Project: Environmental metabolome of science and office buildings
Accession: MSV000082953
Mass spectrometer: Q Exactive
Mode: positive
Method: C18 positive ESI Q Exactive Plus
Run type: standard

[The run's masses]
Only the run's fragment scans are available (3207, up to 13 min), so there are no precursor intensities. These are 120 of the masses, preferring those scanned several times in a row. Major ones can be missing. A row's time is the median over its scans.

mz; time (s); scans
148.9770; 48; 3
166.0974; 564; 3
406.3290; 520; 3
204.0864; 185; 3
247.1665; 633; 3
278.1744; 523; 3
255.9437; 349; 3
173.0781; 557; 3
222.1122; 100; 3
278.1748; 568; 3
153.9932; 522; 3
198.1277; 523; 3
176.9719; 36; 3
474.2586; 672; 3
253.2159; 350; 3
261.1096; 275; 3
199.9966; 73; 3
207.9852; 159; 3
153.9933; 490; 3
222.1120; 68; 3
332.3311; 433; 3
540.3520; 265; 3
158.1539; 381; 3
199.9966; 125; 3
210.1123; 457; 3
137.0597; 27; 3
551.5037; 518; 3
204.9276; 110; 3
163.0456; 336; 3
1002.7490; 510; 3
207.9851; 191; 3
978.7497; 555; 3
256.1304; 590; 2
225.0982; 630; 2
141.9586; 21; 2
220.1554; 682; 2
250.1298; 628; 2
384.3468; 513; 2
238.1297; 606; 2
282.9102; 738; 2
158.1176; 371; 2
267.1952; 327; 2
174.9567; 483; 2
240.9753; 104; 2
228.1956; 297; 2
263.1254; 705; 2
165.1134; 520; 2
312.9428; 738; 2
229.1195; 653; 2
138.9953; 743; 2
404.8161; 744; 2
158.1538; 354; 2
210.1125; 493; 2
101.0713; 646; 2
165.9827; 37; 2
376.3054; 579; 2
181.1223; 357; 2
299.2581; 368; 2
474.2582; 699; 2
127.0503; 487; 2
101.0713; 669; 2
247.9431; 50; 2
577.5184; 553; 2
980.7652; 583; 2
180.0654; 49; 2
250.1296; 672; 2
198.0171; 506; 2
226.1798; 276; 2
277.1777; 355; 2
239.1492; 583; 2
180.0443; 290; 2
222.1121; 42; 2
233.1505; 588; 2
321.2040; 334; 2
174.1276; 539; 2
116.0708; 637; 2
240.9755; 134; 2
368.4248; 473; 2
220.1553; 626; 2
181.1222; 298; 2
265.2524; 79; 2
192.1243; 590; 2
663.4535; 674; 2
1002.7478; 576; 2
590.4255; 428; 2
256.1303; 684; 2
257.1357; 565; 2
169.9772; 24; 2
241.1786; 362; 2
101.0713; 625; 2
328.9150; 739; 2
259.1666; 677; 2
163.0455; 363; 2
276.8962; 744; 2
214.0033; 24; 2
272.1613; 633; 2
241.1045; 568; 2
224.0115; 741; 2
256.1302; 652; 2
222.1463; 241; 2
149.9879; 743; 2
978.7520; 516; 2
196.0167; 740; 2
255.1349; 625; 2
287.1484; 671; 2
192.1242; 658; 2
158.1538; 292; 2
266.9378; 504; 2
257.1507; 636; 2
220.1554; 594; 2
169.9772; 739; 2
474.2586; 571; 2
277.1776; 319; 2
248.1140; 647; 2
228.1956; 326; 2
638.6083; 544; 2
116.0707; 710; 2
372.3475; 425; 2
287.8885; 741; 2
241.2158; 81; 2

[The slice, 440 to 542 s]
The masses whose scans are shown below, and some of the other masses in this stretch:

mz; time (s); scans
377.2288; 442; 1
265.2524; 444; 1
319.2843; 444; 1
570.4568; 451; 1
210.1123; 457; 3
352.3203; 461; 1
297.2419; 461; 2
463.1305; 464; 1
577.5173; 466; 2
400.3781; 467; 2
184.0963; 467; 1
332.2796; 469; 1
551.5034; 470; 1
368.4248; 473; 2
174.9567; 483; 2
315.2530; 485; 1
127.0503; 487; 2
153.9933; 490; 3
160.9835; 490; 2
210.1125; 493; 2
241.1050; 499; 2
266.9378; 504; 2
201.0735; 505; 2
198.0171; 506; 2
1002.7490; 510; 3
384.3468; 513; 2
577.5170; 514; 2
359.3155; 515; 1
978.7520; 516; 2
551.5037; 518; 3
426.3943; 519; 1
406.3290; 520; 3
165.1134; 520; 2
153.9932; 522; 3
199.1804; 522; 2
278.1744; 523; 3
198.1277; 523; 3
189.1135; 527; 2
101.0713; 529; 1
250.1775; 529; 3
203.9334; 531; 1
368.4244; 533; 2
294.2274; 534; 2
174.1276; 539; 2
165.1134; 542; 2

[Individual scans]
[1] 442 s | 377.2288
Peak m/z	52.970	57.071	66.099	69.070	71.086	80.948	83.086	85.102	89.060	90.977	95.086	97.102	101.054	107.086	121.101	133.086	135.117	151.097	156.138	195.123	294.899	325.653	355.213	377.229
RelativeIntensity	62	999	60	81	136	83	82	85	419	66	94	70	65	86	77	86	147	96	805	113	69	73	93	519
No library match. Tentative formulas, best first: C17H33N2O7+, score 0.15. Low-mass fragments fit 135.117 C10H15+, 133.086 C6H13O3+, 121.101 C9H13+, 107.086 C8H11+, 97.102 C7H13+, 95.086 C7H11+, 89.060 C4H9O2+, 85.102 C6H13+, 83.086 C6H11+, 71.086 C5H11+, 69.070 C5H9+, 57.071 C4H9+. Commonly read as 89.060 (polyethylene glycol unit), though other structures fit.

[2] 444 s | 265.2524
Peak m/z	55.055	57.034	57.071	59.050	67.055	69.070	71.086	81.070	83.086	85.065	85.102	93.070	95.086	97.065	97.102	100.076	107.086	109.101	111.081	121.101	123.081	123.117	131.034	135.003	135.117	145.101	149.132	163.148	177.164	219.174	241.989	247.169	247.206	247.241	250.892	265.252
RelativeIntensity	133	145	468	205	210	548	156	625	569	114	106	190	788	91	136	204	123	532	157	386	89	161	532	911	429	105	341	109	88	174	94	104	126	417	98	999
Ion formula C18H33O+; adduct and structure open. Confidence 1.00. Likely class: Fatty Acyls.
Peak assignments: 55.055: C4H7+; 57.034: C3H5O+; 57.071: C4H9+; 59.050: C3H7O+; 67.055: C5H7+; 69.070: C5H9+; 71.086: C5H11+; 81.070: C6H9+; 83.086: C6H11+; 85.065: C5H9O+; 85.102: C6H13+; 93.070: C7H9+; 95.086: C7H11+; 97.065: C6H9O+; 97.102: C7H13+; 107.086: C8H11+; 109.101: C8H13+; 111.081: C7H11O+; 121.101: C9H13+; 123.081: C8H11O+; 123.117: C9H15+; 135.117: C10H15+; 149.132: C11H17+; 163.148: C12H19+; 177.164: C13H21+; 247.241: C18H31+; 265.252: C18H33O+ precursor

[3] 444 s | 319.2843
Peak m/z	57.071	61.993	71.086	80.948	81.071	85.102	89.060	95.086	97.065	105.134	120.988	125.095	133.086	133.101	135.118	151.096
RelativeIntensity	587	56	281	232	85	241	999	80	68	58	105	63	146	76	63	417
Likely Triethylene Glycol Monododecyl Ether, CCCCCCCCCCCCOCCOCCOCCO or a close isomer (C18H38O4, [M+H]+). Confidence 0.75. Likely class: Organooxygen compounds.
Peak assignments: 57.071: C4H9+; 71.086: C5H11+; 81.071: C6H9+; 85.102: C6H13+; 95.086: C7H11+; 97.065: C6H9O+; 133.101: C10H13+; 135.118: C10H15+; 151.096: C6H15O4+

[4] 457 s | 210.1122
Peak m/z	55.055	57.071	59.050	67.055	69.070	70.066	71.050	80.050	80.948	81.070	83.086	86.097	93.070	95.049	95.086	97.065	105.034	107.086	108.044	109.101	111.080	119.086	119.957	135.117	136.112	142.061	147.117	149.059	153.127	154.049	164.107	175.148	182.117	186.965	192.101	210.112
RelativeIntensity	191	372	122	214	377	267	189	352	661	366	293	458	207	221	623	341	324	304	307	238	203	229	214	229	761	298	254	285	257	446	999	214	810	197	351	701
C11H16NO3+; most likely C11H15NO3 as [M+H]+. No structure assigned. Confidence 0.91.
Peak assignments: 55.055: C4H7+; 57.071: C4H9+; 59.050: C3H7O+; 67.055: C5H7+; 69.070: C5H9+; 70.066: C4H8N+; 71.050: C4H7O+; 80.050: C5H6N+; 81.070: C6H9+; 83.086: C6H11+; 86.097: C5H12N+; 93.070: C7H9+; 95.049: C6H7O+; 95.086: C7H11+; 97.065: C6H9O+; 105.034: C7H5O+; 107.086: C8H11+; 108.044: C6H6NO+; 109.101: C8H13+; 111.080: C7H11O+; 119.086: C9H11+; 135.117: C10H15+; 136.112: C9H14N+; 149.059: C9H9O2+; 154.049: C7H8NO3+; 164.107: C10H14NO+; 182.117: C10H16NO2+; 210.112: C11H16NO3+ precursor

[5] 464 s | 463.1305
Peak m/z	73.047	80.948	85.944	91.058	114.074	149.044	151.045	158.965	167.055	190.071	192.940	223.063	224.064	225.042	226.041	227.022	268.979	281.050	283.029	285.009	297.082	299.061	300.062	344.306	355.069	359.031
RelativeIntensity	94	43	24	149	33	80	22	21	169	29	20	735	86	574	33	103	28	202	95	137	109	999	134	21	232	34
[M+H-2H2O]+ of C23H25F3N2O5S; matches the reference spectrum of CC1CN(c2ccc(OC(F)(F)F)cc2)CC(C)N1S(=O)(=O)c1cccc2c1CC(C(=O)O)C2.
Peak assignments: 91.058: C4H11S+; 281.050: C16H11NO2S+•; 297.082: C20H10FN2+; 299.061: C16H13NO3S+•; 355.069: C19H10F3N2O2+; 359.031: C17H9F2N2O3S+

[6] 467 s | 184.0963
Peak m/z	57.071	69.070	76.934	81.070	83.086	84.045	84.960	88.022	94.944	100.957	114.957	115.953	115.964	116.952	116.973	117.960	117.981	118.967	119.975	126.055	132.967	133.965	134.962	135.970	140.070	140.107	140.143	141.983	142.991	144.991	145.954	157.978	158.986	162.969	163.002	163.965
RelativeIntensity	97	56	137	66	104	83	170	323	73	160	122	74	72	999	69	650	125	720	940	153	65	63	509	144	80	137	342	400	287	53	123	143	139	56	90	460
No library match. Formula: undetermined. Neutral losses: CO2 to 140.107. Low-mass fragments fit 140.107 C8H14NO+, 126.055 C6H8NO2+, 84.045 C4H6NO+, 83.086 C6H11+, 81.070 C6H9+, 69.070 C5H9+.

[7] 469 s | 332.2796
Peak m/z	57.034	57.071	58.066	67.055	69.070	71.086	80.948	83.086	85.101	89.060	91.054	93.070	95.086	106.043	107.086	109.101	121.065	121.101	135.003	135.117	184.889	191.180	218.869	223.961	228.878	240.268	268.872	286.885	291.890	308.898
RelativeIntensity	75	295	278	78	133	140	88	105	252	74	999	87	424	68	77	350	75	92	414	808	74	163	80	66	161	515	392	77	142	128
Ion formula C18H38NO4+; adduct and structure open. Confidence 0.93.
Peak assignments: 57.034: C3H5O+; 57.071: C4H9+; 67.055: C5H7+; 69.070: C5H9+; 71.086: C5H11+; 83.086: C6H11+; 85.101: C6H13+; 91.054: C7H7+; 93.070: C7H9+; 95.086: C7H11+; 107.086: C8H11+; 109.101: C8H13+; 121.065: C8H9O+; 121.101: C9H13+; 135.117: C10H15+

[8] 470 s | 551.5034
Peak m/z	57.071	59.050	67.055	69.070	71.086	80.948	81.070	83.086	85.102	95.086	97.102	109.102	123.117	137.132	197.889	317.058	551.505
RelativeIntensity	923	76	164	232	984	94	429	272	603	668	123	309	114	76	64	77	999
Ion formula probably C35H67O4+.
Peak assignments: 57.071: C4H9+; 59.050: C3H7O+; 67.055: C5H7+; 69.070: C5H9+; 71.086: C5H11+; 81.070: C6H9+; 83.086: C6H11+; 85.102: C6H13+; 95.086: C7H11+; 97.102: C7H13+; 109.102: C8H13+; 123.117: C9H15+; 137.132: C10H17+; 551.505: C35H67O4+ precursor

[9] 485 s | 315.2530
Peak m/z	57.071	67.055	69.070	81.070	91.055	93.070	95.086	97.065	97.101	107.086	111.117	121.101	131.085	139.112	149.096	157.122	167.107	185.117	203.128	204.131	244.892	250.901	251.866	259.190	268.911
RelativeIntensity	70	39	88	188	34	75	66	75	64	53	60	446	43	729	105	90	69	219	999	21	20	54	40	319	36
Putatively Dibutyl sebacate (C18H34O4, [M+H]+): CCCCOC(=O)CCCCCCCCC(=O)OCCCC Stereochemistry is not determined. (Lipids and lipid-like molecules / Fatty Acyls).
Peak assignments: 57.071: C4H9+; 67.055: C5H7+; 69.070: C5H9+; 81.070: C6H9+; 93.070: C7H9+; 95.086: C7H11+; 97.065: C6H9O+; 97.101: C7H13+; 107.086: C8H11+; 111.117: C8H15+; 121.101: C9H13+; 131.085: C10H11+; 139.112: C9H15O+; 149.096: C10H13O+; 157.122: C9H17O2+; 167.107: C10H15O2+; 185.117: C10H17O3+; 203.128: C10H19O4+; 259.190: C14H27O4+

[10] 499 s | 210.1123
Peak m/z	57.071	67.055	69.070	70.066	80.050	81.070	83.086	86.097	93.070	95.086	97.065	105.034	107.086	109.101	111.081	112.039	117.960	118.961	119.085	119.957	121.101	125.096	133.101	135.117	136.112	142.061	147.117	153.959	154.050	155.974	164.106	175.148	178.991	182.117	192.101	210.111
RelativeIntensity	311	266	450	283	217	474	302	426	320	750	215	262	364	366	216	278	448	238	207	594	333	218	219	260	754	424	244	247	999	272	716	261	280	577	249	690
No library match. Tentative formulas, best first: C11H16NO3+, score 0.90. Top candidate: [M+H]+ of C11H15NO3. Under C11H16NO3+: fragment formulas: 182.117 C10H16NO2+, 164.106 C10H14NO+, 154.050 C7H8NO3+, 136.112 C9H14N+, 135.117 C10H15+, 133.101 C10H13+, 125.096 C8H13O+, 121.101 C9H13+, 119.085 C9H11+, 112.039 C5H6NO2+, 111.081 C7H11O+, 109.101 C8H13+, 107.086 C8H11+, 105.034 C7H5O+, 97.065 C6H9O+, 95.086 C7H11+, 93.070 C7H9+, 86.097 C5H12N+, 83.086 C6H11+, 81.070 C6H9+, 80.050 C5H6N+, 70.066 C4H8N+, 69.070 C5H9+, 67.055 C5H7+, 57.071 C4H9+. Neutral losses: CO to 182.117, CH2O2 to 164.106, C4H8 to 154.050, C2H2O3 to 136.112.

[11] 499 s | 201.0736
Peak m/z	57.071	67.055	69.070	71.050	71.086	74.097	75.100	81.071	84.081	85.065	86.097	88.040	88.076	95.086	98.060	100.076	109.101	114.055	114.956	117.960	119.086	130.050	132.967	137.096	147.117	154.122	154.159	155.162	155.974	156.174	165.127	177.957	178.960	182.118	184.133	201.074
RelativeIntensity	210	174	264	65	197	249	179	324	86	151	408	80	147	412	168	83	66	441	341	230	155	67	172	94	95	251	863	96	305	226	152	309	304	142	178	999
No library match. Formula: undetermined. Low-mass fragments fit 130.050 C5H8NO3+, 98.060 C5H8NO+, 85.065 C5H9O+, 71.086 C5H11+, 71.050 C4H7O+, 69.070 C5H9+.

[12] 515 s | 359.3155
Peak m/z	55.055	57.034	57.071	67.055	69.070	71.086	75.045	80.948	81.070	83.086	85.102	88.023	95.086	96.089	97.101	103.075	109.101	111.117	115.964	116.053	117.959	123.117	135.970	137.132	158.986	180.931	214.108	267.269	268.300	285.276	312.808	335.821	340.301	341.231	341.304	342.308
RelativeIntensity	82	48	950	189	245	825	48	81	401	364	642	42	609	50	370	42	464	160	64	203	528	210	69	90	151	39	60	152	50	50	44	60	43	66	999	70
C21H42O4, [M+H]+: MG 18:0 or an isomer (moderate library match). Belongs to monoacylglycerol.
Peak assignments: 55.055: C4H7+; 57.034: C3H5O+; 57.071: C4H9+; 67.055: C5H7+; 69.070: C5H9+; 71.086: C5H11+; 75.045: C3H7O2+; 81.070: C6H9+; 83.086: C6H11+; 85.102: C6H13+; 95.086: C7H11+; 97.101: C7H13+; 103.075: C5H11O2+; 109.101: C8H13+; 111.117: C8H15+; 123.117: C9H15+; 137.132: C10H17+; 267.269: C18H35O+; 341.304: C21H41O3+

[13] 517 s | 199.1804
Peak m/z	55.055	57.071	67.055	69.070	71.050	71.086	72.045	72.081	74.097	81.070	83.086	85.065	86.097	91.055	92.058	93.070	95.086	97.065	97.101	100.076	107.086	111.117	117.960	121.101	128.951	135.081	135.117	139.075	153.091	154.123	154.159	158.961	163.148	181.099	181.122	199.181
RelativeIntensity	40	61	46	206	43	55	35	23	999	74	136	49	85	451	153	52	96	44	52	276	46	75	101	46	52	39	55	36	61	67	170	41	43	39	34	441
Ion formula probably C11H23N2O+. Confidence 0.59.
Peak assignments: 57.071: C4H9+; 67.055: C5H7+; 69.070: C5H9+; 71.050: C4H7O+; 71.086: C5H11+; 74.097: C4H12N+; 81.070: C6H9+; 83.086: C6H11+; 85.065: C5H9O+; 86.097: C5H12N+; 91.055: C7H7+; 93.070: C7H9+; 95.086: C7H11+; 97.065: C6H9O+; 97.101: C7H13+; 100.076: C5H10NO+; 107.086: C8H11+; 111.117: C8H15+; 121.101: C9H13+; 135.117: C10H15+; 154.123: C9H16NO+; 154.159: C10H20N+; 199.181: C11H23N2O+ precursor

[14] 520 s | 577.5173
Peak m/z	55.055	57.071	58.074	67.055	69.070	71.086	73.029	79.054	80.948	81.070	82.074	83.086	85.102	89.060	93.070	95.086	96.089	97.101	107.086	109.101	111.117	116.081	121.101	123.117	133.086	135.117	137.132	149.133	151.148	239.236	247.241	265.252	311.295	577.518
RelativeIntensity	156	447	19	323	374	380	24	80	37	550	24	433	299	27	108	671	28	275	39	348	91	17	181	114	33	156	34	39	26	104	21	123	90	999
Ion formula probably C37H69O4+.
Peak assignments: 55.055: C4H7+; 57.071: C4H9+; 67.055: C5H7+; 69.070: C5H9+; 71.086: C5H11+; 79.054: C6H7+; 81.070: C6H9+; 83.086: C6H11+; 85.102: C6H13+; 93.070: C7H9+; 95.086: C7H11+; 97.101: C7H13+; 107.086: C8H11+; 109.101: C8H13+; 111.117: C8H15+; 121.101: C9H13+; 123.117: C9H15+; 135.117: C10H15+; 137.132: C10H17+; 149.133: C11H17+; 265.252: C18H33O+; 311.295: C20H39O2+; 577.518: C37H69O4+ precursor

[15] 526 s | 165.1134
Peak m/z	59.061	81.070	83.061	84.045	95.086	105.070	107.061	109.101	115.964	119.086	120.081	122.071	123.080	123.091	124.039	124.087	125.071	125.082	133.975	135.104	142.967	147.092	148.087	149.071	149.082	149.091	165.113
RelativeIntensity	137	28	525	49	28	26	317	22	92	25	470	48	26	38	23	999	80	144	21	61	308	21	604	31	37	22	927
Ion formula C8H13N4+; adduct and structure open. Confidence 0.94.
Peak assignments: 59.061: C2H7N2+; 83.061: C4H7N2+; 107.061: C6H7N2+; 122.071: C6H8N3+; 124.087: C6H10N3+; 125.082: C5H9N4+; 148.087: C8H10N3+; 165.113: C8H13N4+ precursor

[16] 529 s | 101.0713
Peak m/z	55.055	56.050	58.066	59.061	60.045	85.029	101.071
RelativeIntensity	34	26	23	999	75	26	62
C4H9N2O+; most likely C4H8N2O as [M+H]+. No structure assigned. Confidence 0.91. Likely class: Carboxylic acids and derivatives.
Peak assignments: 59.061: C2H7N2+; 60.045: C2H6NO+; 101.071: C4H9N2O+ precursor
Candidates for C4H8N2O [M+H]+, with the chance of each: CC(=O)N(C)C=N (in silico), p=0.20; other, p=0.80

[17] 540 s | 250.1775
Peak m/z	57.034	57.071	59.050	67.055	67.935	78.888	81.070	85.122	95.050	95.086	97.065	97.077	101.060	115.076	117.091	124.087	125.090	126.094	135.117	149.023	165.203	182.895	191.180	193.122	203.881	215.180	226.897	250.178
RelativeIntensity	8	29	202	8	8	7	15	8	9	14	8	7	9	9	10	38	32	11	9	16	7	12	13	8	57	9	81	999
Ion formula C13H25NNaO2+; adduct and structure open. This ion alone may not settle the call. Confidence 0.96.
Peak assignments: 57.071: C4H9+; 59.050: C3H7O+; 67.055: C5H7+; 81.070: C6H9+; 95.050: C6H7O+; 95.086: C7H11+; 97.065: C6H9O+; 101.060: C5H9O2+; 115.076: C6H11O2+; 117.091: C6H13O2+; 135.117: C10H15+; 250.178: C13H25NNaO2+ precursor

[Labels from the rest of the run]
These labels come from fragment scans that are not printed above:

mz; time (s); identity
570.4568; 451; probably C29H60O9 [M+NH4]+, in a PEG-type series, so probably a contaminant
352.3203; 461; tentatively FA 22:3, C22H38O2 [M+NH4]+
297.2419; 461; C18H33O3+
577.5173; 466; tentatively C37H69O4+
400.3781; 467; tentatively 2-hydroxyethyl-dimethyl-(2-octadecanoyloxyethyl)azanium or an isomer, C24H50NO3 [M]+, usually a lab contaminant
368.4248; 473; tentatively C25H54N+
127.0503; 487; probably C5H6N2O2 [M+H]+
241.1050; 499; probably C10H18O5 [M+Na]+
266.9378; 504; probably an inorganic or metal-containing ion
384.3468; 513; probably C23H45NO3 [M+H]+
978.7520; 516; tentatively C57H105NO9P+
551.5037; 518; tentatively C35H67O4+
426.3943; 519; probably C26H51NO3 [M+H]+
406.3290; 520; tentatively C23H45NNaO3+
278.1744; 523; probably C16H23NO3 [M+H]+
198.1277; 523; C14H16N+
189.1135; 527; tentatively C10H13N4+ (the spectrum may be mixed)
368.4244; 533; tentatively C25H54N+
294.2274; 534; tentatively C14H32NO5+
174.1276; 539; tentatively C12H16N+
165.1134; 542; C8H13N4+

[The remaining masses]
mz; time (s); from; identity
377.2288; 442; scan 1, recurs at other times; unassigned (perhaps background, or a peak's tail)
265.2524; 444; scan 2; C18H33O+
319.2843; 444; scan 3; likely Triethylene Glycol Monododecyl Ether or an isomer, C18H38O4 [M+H]+, usually a lab contaminant
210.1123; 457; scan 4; probably C11H15NO3 [M+H]+
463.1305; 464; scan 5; putatively CC1CN(c2ccc(OC(F)(F)F)cc2)CC(C)N1S(=O)(=O)c1cccc2c1CC(C(=O)O)C2, C23H25F3N2O5S [M+H-2H2O]+
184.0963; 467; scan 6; unassigned
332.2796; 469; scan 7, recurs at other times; C18H38NO4+ (perhaps background, or a peak's tail)
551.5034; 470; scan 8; tentatively C35H67O4+
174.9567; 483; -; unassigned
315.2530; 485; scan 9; putatively Dibutyl sebacate, C18H34O4 [M+H]+, usually a lab contaminant
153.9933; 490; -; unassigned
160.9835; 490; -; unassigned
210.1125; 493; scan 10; unassigned
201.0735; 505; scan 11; unassigned
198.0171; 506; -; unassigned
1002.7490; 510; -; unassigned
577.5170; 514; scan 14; tentatively C37H69O4+
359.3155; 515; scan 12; tentatively MG 18:0 or an isomer, C21H42O4 [M+H]+
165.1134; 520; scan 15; C8H13N4+
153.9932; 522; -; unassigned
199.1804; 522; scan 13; tentatively C11H23N2O+
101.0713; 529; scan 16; probably C4H8N2O [M+H]+
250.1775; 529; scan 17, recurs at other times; probably C13H25NNaO2+ (perhaps background, or a peak's tail)
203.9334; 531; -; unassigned